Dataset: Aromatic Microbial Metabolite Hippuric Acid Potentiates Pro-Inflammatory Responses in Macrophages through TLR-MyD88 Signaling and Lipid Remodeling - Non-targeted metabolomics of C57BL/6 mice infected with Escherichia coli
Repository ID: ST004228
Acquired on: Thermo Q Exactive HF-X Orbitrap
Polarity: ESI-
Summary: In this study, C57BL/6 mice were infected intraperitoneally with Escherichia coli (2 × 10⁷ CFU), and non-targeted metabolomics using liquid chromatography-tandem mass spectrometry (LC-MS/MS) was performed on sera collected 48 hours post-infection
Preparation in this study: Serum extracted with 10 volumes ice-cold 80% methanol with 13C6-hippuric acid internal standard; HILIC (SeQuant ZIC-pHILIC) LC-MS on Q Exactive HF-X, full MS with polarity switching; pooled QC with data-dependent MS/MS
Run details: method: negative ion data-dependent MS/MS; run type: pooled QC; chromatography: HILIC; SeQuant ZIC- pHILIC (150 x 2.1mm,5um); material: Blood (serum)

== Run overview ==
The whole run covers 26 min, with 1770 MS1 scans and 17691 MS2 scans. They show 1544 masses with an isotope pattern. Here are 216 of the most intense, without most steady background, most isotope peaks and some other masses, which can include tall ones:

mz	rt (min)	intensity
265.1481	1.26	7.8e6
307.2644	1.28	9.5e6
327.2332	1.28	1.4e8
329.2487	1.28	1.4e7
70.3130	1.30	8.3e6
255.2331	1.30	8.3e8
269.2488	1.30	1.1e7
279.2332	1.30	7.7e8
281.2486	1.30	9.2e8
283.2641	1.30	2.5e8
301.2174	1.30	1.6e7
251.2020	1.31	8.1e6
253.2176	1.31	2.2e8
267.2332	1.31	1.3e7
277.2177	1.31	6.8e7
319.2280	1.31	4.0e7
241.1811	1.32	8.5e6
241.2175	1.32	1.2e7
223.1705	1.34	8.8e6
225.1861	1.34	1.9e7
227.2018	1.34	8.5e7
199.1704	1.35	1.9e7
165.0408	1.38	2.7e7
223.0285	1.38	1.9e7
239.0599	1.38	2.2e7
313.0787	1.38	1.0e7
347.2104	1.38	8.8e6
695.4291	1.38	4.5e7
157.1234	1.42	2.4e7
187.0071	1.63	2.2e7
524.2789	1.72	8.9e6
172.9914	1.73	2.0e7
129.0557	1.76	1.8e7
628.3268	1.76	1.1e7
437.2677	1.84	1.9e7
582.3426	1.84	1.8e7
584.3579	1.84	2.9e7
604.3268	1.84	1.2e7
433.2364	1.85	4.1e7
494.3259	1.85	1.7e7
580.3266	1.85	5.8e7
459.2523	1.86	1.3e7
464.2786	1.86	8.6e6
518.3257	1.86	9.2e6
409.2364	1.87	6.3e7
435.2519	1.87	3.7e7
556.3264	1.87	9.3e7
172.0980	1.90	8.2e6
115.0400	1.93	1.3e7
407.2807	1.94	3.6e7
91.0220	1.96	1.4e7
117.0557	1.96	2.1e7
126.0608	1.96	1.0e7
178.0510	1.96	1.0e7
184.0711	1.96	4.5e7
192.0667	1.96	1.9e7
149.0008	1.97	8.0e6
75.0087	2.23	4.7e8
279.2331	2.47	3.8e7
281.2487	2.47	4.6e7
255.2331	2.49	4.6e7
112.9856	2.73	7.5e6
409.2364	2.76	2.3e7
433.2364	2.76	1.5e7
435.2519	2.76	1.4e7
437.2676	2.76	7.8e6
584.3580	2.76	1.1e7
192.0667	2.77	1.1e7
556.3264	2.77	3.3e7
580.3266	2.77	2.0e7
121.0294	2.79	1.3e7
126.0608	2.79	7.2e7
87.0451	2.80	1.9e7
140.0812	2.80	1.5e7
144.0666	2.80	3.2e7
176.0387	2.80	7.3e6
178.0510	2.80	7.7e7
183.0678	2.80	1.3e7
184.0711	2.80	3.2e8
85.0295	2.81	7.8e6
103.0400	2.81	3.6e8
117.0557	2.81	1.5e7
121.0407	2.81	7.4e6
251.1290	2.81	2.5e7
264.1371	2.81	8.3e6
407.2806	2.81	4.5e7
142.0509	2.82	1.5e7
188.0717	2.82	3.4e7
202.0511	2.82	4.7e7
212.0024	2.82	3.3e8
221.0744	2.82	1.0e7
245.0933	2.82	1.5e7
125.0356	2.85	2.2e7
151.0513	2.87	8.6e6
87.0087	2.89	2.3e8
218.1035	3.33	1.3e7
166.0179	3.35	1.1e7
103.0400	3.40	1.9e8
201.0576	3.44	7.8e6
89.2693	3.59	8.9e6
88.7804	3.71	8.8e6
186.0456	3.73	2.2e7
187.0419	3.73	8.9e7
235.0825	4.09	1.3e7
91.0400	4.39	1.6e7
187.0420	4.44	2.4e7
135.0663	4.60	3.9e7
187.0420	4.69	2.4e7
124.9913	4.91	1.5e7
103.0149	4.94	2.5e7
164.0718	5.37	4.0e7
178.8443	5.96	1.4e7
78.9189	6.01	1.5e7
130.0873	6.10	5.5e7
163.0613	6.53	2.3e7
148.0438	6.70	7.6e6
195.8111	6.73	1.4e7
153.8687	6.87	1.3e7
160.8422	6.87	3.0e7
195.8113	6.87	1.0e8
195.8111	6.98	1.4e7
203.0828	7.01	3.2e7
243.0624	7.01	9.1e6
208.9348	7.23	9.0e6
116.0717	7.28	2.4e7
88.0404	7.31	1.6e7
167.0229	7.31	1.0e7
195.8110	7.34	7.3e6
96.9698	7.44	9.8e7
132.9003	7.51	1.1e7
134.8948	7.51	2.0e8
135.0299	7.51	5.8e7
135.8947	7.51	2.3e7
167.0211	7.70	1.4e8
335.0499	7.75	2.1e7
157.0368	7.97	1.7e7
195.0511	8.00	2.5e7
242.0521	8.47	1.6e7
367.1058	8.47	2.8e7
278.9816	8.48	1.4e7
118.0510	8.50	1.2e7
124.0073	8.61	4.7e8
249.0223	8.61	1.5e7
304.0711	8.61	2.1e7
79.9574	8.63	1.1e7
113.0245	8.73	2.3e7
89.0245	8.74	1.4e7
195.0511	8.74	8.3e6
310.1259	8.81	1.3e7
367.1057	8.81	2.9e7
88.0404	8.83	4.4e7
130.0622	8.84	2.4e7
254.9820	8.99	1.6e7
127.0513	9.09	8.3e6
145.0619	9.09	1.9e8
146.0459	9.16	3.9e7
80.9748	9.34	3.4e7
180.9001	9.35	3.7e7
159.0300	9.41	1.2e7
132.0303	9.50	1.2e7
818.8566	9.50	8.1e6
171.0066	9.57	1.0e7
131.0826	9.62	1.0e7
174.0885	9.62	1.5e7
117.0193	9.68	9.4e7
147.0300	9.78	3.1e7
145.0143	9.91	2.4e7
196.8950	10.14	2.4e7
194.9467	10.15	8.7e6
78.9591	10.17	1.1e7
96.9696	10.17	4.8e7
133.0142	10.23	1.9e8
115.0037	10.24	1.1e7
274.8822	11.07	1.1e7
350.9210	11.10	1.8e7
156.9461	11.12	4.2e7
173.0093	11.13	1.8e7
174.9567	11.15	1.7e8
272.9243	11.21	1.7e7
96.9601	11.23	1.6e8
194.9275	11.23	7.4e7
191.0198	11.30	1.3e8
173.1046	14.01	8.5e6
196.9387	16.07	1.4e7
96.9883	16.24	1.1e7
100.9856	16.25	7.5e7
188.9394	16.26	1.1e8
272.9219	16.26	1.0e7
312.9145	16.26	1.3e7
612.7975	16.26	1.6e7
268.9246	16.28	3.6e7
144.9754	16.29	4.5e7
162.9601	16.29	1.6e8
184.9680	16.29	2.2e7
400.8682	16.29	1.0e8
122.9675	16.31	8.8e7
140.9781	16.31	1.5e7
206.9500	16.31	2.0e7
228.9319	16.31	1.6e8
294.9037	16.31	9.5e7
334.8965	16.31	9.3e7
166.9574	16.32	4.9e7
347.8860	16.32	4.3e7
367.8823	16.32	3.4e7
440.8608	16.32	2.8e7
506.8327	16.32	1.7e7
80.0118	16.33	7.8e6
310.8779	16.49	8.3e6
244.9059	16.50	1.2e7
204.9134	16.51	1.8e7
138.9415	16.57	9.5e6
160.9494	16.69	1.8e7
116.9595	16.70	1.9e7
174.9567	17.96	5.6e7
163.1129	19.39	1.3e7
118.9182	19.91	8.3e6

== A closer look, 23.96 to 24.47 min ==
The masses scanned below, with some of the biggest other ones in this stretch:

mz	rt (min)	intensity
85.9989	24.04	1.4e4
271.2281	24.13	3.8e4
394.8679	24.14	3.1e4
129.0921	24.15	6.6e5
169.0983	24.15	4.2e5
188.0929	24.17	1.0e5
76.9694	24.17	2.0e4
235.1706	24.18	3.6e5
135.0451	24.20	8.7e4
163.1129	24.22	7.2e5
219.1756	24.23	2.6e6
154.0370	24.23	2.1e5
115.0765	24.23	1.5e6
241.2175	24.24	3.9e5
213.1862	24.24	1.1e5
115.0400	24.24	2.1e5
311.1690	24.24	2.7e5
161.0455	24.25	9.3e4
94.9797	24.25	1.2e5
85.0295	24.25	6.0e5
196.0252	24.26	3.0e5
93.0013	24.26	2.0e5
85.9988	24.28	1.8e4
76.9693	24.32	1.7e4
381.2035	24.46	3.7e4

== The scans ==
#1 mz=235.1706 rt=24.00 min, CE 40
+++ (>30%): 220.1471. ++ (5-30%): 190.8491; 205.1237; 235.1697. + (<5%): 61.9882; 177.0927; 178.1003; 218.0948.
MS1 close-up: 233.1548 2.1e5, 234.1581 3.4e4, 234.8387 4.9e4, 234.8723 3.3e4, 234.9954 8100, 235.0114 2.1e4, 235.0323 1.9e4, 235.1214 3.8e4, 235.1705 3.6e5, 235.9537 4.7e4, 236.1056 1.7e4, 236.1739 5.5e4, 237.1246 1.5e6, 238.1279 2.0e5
Likely formula C15H24O2 ([M-H]-, ion C15H23O2-). Estimated probability 1.00. Class: Phenols.
Candidates for C15H24O2 [M-H]-, with the chance of each: 0.31 2,6-di-tert-butyl-4-methoxyphenol, COc1cc(C(C)(C)C)c(O)c(C(C)(C)C)c1 | 0.16 2,5-Di-tert-butyl-4-methoxyphenol, COc1cc(C(C)(C)C)c(O)cc1C(C)(C)C | 0.53 none of these

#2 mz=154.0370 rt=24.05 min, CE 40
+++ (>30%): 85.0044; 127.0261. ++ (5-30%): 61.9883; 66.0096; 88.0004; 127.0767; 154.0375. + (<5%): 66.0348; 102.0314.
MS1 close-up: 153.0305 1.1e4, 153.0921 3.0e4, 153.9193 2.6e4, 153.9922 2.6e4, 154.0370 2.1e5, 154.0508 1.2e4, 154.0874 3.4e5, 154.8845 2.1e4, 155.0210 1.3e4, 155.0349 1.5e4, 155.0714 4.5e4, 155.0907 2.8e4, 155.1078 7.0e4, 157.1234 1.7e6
Mass differences fit HCN to 127.0261. No formula scored well. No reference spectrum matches. The spectrum may be mixed.

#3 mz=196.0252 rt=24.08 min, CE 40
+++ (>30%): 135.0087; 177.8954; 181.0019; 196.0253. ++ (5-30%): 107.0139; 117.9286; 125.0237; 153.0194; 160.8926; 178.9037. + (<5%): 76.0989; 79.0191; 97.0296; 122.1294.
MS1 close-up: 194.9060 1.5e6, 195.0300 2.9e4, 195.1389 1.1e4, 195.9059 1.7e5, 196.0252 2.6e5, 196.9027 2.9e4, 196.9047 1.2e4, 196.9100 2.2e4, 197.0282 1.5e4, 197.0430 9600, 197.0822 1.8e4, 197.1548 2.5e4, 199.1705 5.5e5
Likely formula C8H7NO5 ([M-H]-, ion C8H6NO5-). Estimated probability 1.00. Class: Benzene and substituted derivatives.
Candidates for C8H7NO5 [M-H]-, with the chance of each: 0.60 5-Nitrovanillin, COc1cc(C=O)cc([N+](=O)[O-])c1O | 0.03 (4-hydroxy-3-methoxyphenyl)-nitromethanone, COc1cc(C(=O)[N+](=O)[O-])ccc1O | 0.37 none of these

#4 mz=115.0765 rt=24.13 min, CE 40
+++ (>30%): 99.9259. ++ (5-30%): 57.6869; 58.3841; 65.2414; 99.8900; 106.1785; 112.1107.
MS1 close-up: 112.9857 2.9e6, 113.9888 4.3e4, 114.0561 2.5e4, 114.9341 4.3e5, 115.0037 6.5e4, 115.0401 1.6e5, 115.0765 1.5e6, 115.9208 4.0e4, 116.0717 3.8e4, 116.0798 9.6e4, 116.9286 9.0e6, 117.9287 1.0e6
Composition C6H11O2-; not identified further. Much of the strong signal is not assigned to this ion.

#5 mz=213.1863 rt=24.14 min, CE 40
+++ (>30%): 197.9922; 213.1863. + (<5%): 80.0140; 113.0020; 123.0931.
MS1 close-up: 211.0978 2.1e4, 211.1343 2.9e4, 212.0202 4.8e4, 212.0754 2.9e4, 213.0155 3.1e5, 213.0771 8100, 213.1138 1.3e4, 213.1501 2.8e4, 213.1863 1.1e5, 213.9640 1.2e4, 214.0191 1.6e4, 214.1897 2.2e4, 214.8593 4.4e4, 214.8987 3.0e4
Tentative composition C13H25O2-. The spectrum may be mixed.

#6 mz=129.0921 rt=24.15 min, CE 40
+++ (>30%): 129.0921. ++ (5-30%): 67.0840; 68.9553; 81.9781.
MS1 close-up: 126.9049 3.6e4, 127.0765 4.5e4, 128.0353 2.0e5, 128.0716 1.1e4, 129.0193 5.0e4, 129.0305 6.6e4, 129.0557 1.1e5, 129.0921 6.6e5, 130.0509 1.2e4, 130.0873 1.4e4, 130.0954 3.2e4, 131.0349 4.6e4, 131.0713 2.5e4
Tentative composition C7H13O2-.

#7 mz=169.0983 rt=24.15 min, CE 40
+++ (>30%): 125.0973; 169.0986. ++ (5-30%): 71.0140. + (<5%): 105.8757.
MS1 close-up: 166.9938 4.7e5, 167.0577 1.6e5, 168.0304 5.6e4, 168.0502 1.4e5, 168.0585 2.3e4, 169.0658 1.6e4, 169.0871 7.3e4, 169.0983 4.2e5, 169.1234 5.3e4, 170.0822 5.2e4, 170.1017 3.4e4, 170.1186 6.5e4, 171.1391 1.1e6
Composition C8H13N2O2-; not identified further. A better scan would help confirm this.

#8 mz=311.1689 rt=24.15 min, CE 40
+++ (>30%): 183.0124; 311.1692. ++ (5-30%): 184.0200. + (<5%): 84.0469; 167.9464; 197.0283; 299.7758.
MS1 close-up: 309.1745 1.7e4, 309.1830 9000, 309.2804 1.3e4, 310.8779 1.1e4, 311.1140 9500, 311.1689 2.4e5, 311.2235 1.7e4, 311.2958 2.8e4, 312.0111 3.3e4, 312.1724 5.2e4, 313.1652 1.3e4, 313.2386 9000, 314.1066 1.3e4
Likely formula C17H28O3S ([M-H]-, ion C17H27O3S-). Estimated probability 0.98. Class: Benzene and substituted derivatives.
Candidates for C17H28O3S [M-H]-, with the chance of each: 0.13 4-undecan-3-ylbenzenesulfonic acid, CCCCCCCCC(CC)c1ccc(S(=O)(=O)O)cc1 | 0.11 4-undecan-6-ylbenzenesulfonic acid, CCCCCC(CCCCC)c1ccc(S(=O)(=O)O)cc1 | 0.07 C11-LAS, CCCCCCC(CCCC)c1ccc(S(=O)(=O)O)cc1 | 0.07 4-undecan-2-ylbenzenesulfonic acid, CCCCCCCCCC(C)c1ccc(S(=O)(=O)O)cc1 | 0.62 none of these

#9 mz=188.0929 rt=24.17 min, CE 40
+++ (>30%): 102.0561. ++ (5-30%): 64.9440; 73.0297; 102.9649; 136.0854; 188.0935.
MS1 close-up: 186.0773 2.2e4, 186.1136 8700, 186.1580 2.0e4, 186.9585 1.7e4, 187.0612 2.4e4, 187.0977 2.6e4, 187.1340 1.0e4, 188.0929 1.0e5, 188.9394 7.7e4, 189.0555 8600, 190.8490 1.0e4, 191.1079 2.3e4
Composition C8H14NO4-; not identified further. Estimated probability 1.00. Class: Carboxylic acids and derivatives.

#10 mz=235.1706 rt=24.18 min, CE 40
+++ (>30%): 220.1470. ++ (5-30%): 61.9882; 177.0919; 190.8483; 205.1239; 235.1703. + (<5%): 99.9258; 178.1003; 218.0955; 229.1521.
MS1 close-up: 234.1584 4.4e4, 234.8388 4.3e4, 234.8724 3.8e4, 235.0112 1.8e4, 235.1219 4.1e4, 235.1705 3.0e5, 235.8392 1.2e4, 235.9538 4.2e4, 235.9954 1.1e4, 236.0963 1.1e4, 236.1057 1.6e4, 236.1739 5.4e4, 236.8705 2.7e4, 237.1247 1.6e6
Likely formula C15H24O2 ([M-H]-, ion C15H23O2-). Estimated probability 1.00. Class: Phenols.
Candidates for C15H24O2 [M-H]-, with the chance of each: 0.31 2,6-di-tert-butyl-4-methoxyphenol, COc1cc(C(C)(C)C)c(O)c(C(C)(C)C)c1 | 0.16 2,5-Di-tert-butyl-4-methoxyphenol, COc1cc(C(C)(C)C)c(O)cc1C(C)(C)C | 0.53 none of these

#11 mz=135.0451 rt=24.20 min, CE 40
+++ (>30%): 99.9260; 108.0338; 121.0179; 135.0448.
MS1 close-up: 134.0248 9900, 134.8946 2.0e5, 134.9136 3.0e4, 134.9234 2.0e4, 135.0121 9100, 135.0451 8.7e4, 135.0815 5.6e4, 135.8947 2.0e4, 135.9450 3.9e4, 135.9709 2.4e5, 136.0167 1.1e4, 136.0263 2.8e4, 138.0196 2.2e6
Tentative composition C8H7O2-. The spectrum may be mixed.

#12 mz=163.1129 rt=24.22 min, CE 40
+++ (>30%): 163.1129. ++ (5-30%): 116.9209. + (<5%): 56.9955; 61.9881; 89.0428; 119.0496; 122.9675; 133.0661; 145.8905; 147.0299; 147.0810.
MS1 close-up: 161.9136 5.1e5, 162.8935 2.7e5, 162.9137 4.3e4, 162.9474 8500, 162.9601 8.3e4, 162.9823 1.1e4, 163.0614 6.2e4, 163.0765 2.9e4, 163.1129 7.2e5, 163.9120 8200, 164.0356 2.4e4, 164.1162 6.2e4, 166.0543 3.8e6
Composition C11H15O-; not identified further.

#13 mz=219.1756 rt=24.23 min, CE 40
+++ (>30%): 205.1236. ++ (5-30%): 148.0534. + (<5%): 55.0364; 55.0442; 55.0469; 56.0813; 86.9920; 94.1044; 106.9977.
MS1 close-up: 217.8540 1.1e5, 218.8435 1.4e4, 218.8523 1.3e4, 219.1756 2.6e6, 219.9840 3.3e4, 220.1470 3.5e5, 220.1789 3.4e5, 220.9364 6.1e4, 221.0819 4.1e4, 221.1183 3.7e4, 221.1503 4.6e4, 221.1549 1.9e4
Tentative composition C15H23O-. Much of the strong signal is not assigned to this ion.

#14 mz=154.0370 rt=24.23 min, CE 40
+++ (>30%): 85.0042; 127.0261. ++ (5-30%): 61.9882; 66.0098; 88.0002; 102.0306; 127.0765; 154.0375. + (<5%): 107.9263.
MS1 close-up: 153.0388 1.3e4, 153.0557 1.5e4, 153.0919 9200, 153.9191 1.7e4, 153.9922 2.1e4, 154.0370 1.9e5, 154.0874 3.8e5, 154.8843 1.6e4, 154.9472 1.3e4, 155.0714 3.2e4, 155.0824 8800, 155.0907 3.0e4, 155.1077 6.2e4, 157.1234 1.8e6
Mass differences fit HCN to 127.0261. No formula scored well. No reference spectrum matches. The spectrum may be mixed.

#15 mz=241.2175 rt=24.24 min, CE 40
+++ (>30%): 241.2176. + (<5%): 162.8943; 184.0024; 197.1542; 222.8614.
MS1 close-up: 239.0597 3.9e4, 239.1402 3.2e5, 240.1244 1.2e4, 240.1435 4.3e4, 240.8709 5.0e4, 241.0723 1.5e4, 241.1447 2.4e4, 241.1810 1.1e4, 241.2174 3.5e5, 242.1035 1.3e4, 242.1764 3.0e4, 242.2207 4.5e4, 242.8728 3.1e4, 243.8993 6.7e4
Likely formula C15H30O2 ([M-H]-, ion C15H29O2-).

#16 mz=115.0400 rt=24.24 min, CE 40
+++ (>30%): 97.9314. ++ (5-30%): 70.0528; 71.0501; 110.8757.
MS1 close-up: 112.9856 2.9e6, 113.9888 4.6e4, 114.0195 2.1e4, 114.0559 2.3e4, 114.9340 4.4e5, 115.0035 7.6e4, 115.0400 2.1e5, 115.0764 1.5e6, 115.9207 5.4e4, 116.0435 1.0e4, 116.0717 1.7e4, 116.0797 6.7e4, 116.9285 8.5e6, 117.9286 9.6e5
Tentative composition C5H7O3-. The spectrum may be mixed.

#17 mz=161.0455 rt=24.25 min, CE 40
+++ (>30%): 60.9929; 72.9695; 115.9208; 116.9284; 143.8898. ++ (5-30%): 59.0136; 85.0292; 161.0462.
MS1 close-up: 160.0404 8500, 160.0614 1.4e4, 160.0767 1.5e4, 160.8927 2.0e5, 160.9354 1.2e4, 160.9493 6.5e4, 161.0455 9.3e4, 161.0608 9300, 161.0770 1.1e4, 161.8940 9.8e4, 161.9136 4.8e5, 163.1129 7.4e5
Tentative composition C6H9O5-. The spectrum may be mixed.

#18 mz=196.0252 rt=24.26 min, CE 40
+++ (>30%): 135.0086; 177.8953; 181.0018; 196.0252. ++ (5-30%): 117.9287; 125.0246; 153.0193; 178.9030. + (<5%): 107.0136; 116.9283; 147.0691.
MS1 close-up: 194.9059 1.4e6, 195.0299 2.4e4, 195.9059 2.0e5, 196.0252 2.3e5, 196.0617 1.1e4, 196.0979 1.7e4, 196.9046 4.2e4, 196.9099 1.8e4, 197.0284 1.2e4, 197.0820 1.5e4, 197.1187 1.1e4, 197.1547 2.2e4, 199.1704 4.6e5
Likely formula C8H7NO5 ([M-H]-, ion C8H6NO5-). Estimated probability 1.00. Class: Benzene and substituted derivatives.
Candidates for C8H7NO5 [M-H]-, with the chance of each: 0.60 5-Nitrovanillin, COc1cc(C=O)cc([N+](=O)[O-])c1O | 0.03 (4-hydroxy-3-methoxyphenyl)-nitromethanone, COc1cc(C(=O)[N+](=O)[O-])ccc1O | 0.37 none of these

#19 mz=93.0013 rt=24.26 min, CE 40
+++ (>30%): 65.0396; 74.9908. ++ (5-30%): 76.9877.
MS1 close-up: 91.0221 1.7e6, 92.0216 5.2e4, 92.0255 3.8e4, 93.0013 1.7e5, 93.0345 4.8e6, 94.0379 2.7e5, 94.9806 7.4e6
Mass differences fit H2O to 74.9908. Tentative composition C2H5O2S-. This ion alone may not settle the call. The spectrum may be mixed.

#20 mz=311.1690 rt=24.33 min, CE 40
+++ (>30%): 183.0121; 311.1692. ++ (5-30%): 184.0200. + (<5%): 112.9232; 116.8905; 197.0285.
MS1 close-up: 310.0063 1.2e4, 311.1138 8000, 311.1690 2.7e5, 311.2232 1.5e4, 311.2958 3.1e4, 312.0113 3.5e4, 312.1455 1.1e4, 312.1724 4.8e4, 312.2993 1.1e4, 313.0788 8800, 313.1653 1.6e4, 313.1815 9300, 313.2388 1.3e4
Likely formula C17H28O3S ([M-H]-, ion C17H27O3S-). Estimated probability 0.99. Class: Benzene and substituted derivatives.
Candidates for C17H28O3S [M-H]-, with the chance of each: 0.13 4-undecan-3-ylbenzenesulfonic acid, CCCCCCCCC(CC)c1ccc(S(=O)(=O)O)cc1 | 0.11 4-undecan-6-ylbenzenesulfonic acid, CCCCCC(CCCCC)c1ccc(S(=O)(=O)O)cc1 | 0.07 C11-LAS, CCCCCCC(CCCC)c1ccc(S(=O)(=O)O)cc1 | 0.07 4-undecan-2-ylbenzenesulfonic acid, CCCCCCCCCC(C)c1ccc(S(=O)(=O)O)cc1 | 0.62 none of these

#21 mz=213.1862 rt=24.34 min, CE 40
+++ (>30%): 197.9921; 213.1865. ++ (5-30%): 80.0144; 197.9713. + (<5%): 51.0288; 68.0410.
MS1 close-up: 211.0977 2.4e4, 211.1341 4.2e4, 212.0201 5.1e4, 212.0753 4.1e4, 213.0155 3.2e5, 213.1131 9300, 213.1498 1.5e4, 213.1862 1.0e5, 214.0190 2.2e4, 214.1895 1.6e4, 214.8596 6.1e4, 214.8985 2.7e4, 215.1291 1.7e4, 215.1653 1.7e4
Tentative composition C13H25O2-. A better scan would help confirm this. The spectrum may be mixed.

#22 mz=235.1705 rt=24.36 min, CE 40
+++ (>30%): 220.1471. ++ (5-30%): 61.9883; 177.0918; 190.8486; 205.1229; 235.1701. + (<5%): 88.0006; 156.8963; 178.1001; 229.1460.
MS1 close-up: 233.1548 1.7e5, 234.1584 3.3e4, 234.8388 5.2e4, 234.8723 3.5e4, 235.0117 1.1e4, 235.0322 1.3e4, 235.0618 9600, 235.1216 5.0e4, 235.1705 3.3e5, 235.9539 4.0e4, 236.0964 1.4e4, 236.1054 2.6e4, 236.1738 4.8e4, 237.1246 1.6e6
Likely formula C15H24O2 ([M-H]-, ion C15H23O2-). Estimated probability 0.99. Class: Phenols.
Candidates for C15H24O2 [M-H]-, with the chance of each: 0.31 2,6-di-tert-butyl-4-methoxyphenol, COc1cc(C(C)(C)C)c(O)c(C(C)(C)C)c1 | 0.16 2,5-Di-tert-butyl-4-methoxyphenol, COc1cc(C(C)(C)C)c(O)cc1C(C)(C)C | 0.53 none of these

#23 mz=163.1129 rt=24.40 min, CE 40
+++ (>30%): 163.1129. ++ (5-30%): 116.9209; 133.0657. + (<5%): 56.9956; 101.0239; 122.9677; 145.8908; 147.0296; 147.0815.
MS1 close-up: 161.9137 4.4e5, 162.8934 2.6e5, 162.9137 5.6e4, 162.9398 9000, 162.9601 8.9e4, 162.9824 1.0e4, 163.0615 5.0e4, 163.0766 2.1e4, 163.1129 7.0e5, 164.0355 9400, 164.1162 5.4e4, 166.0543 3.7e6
Likely formula C11H16O ([M-H]-, ion C11H15O-).

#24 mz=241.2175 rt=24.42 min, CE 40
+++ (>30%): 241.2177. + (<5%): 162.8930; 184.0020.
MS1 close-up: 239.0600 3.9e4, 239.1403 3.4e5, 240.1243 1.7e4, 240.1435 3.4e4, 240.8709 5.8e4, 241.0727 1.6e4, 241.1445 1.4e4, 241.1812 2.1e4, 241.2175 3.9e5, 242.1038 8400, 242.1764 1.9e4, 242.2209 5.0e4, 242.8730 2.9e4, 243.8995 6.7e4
Composition C15H29O2-; not identified further. A better scan would help confirm this.

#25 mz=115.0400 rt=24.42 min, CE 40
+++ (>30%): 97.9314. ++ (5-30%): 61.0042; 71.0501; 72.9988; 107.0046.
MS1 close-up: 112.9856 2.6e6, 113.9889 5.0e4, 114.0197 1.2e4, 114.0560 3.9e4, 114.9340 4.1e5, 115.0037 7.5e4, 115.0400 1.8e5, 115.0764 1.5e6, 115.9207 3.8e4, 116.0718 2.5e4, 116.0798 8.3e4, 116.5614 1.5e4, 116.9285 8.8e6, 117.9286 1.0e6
Tentative composition C5H7O3-. The spectrum may be mixed.

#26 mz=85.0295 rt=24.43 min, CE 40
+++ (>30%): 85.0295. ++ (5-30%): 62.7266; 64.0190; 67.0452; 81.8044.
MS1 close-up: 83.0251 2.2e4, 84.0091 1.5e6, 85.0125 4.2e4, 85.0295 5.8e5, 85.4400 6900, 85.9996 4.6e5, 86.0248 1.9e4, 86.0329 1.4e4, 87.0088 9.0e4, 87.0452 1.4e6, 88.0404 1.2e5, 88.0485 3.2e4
Tentative composition C4H5O2-. This ion alone may not settle the call.

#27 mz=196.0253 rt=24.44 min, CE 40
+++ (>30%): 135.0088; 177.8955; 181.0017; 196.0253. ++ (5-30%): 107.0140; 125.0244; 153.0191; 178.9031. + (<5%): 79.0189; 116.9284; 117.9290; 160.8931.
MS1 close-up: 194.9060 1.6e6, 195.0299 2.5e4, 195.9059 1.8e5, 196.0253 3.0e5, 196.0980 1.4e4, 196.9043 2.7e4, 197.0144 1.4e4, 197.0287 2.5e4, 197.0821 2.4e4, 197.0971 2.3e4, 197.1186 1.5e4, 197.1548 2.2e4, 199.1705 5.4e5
Likely formula C8H7NO5 ([M-H]-, ion C8H6NO5-). Estimated probability 1.00. Class: Benzene and substituted derivatives.
Candidates for C8H7NO5 [M-H]-, with the chance of each: 0.60 5-Nitrovanillin, COc1cc(C=O)cc([N+](=O)[O-])c1O | 0.03 (4-hydroxy-3-methoxyphenyl)-nitromethanone, COc1cc(C(=O)[N+](=O)[O-])ccc1O | 0.37 none of these

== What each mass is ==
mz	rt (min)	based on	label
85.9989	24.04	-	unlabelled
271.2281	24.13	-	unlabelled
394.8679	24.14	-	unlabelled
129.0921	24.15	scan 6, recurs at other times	tentatively C7H13O2- (perhaps background, or a peak's tail)
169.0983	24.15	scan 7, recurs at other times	probably C8H13N2O2- (perhaps background, or a peak's tail)
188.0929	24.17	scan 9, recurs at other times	C8H14NO4- (perhaps background, or a peak's tail)
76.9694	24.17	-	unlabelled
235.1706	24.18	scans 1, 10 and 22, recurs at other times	probably C15H24O2 [M-H]- (perhaps background, or a peak's tail)
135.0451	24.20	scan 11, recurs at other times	tentatively C8H7O2- (the spectrum may be mixed) (perhaps background, or a peak's tail)
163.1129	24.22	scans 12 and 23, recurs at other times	probably C11H16O [M-H]- (perhaps background, or a peak's tail)
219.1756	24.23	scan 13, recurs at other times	tentatively C15H23O- (the spectrum may be mixed) (perhaps background, or a peak's tail)
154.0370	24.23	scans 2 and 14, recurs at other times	unlabelled (perhaps background, or a peak's tail)
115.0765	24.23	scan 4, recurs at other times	probably C6H11O2- (the spectrum may be mixed) (perhaps background, or a peak's tail)
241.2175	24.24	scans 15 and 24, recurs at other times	probably C15H30O2 [M-H]- (perhaps background, or a peak's tail)
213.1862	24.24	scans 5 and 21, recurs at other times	tentatively C13H25O2- (the spectrum may be mixed) (perhaps background, or a peak's tail)
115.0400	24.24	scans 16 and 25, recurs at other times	tentatively C5H7O3- (the spectrum may be mixed) (perhaps background, or a peak's tail)
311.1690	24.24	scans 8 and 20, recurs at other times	probably C17H28O3S [M-H]- (perhaps background, or a peak's tail)
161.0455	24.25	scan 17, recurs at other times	tentatively C6H9O5- (the spectrum may be mixed) (perhaps background, or a peak's tail)
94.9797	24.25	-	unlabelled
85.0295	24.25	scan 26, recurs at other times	tentatively C4H5O2- (perhaps background, or a peak's tail)
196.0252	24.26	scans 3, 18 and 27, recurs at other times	probably C8H7NO5 [M-H]- (perhaps background, or a peak's tail)
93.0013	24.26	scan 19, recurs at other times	tentatively C2H5O2S- (the spectrum may be mixed) (perhaps background, or a peak's tail)
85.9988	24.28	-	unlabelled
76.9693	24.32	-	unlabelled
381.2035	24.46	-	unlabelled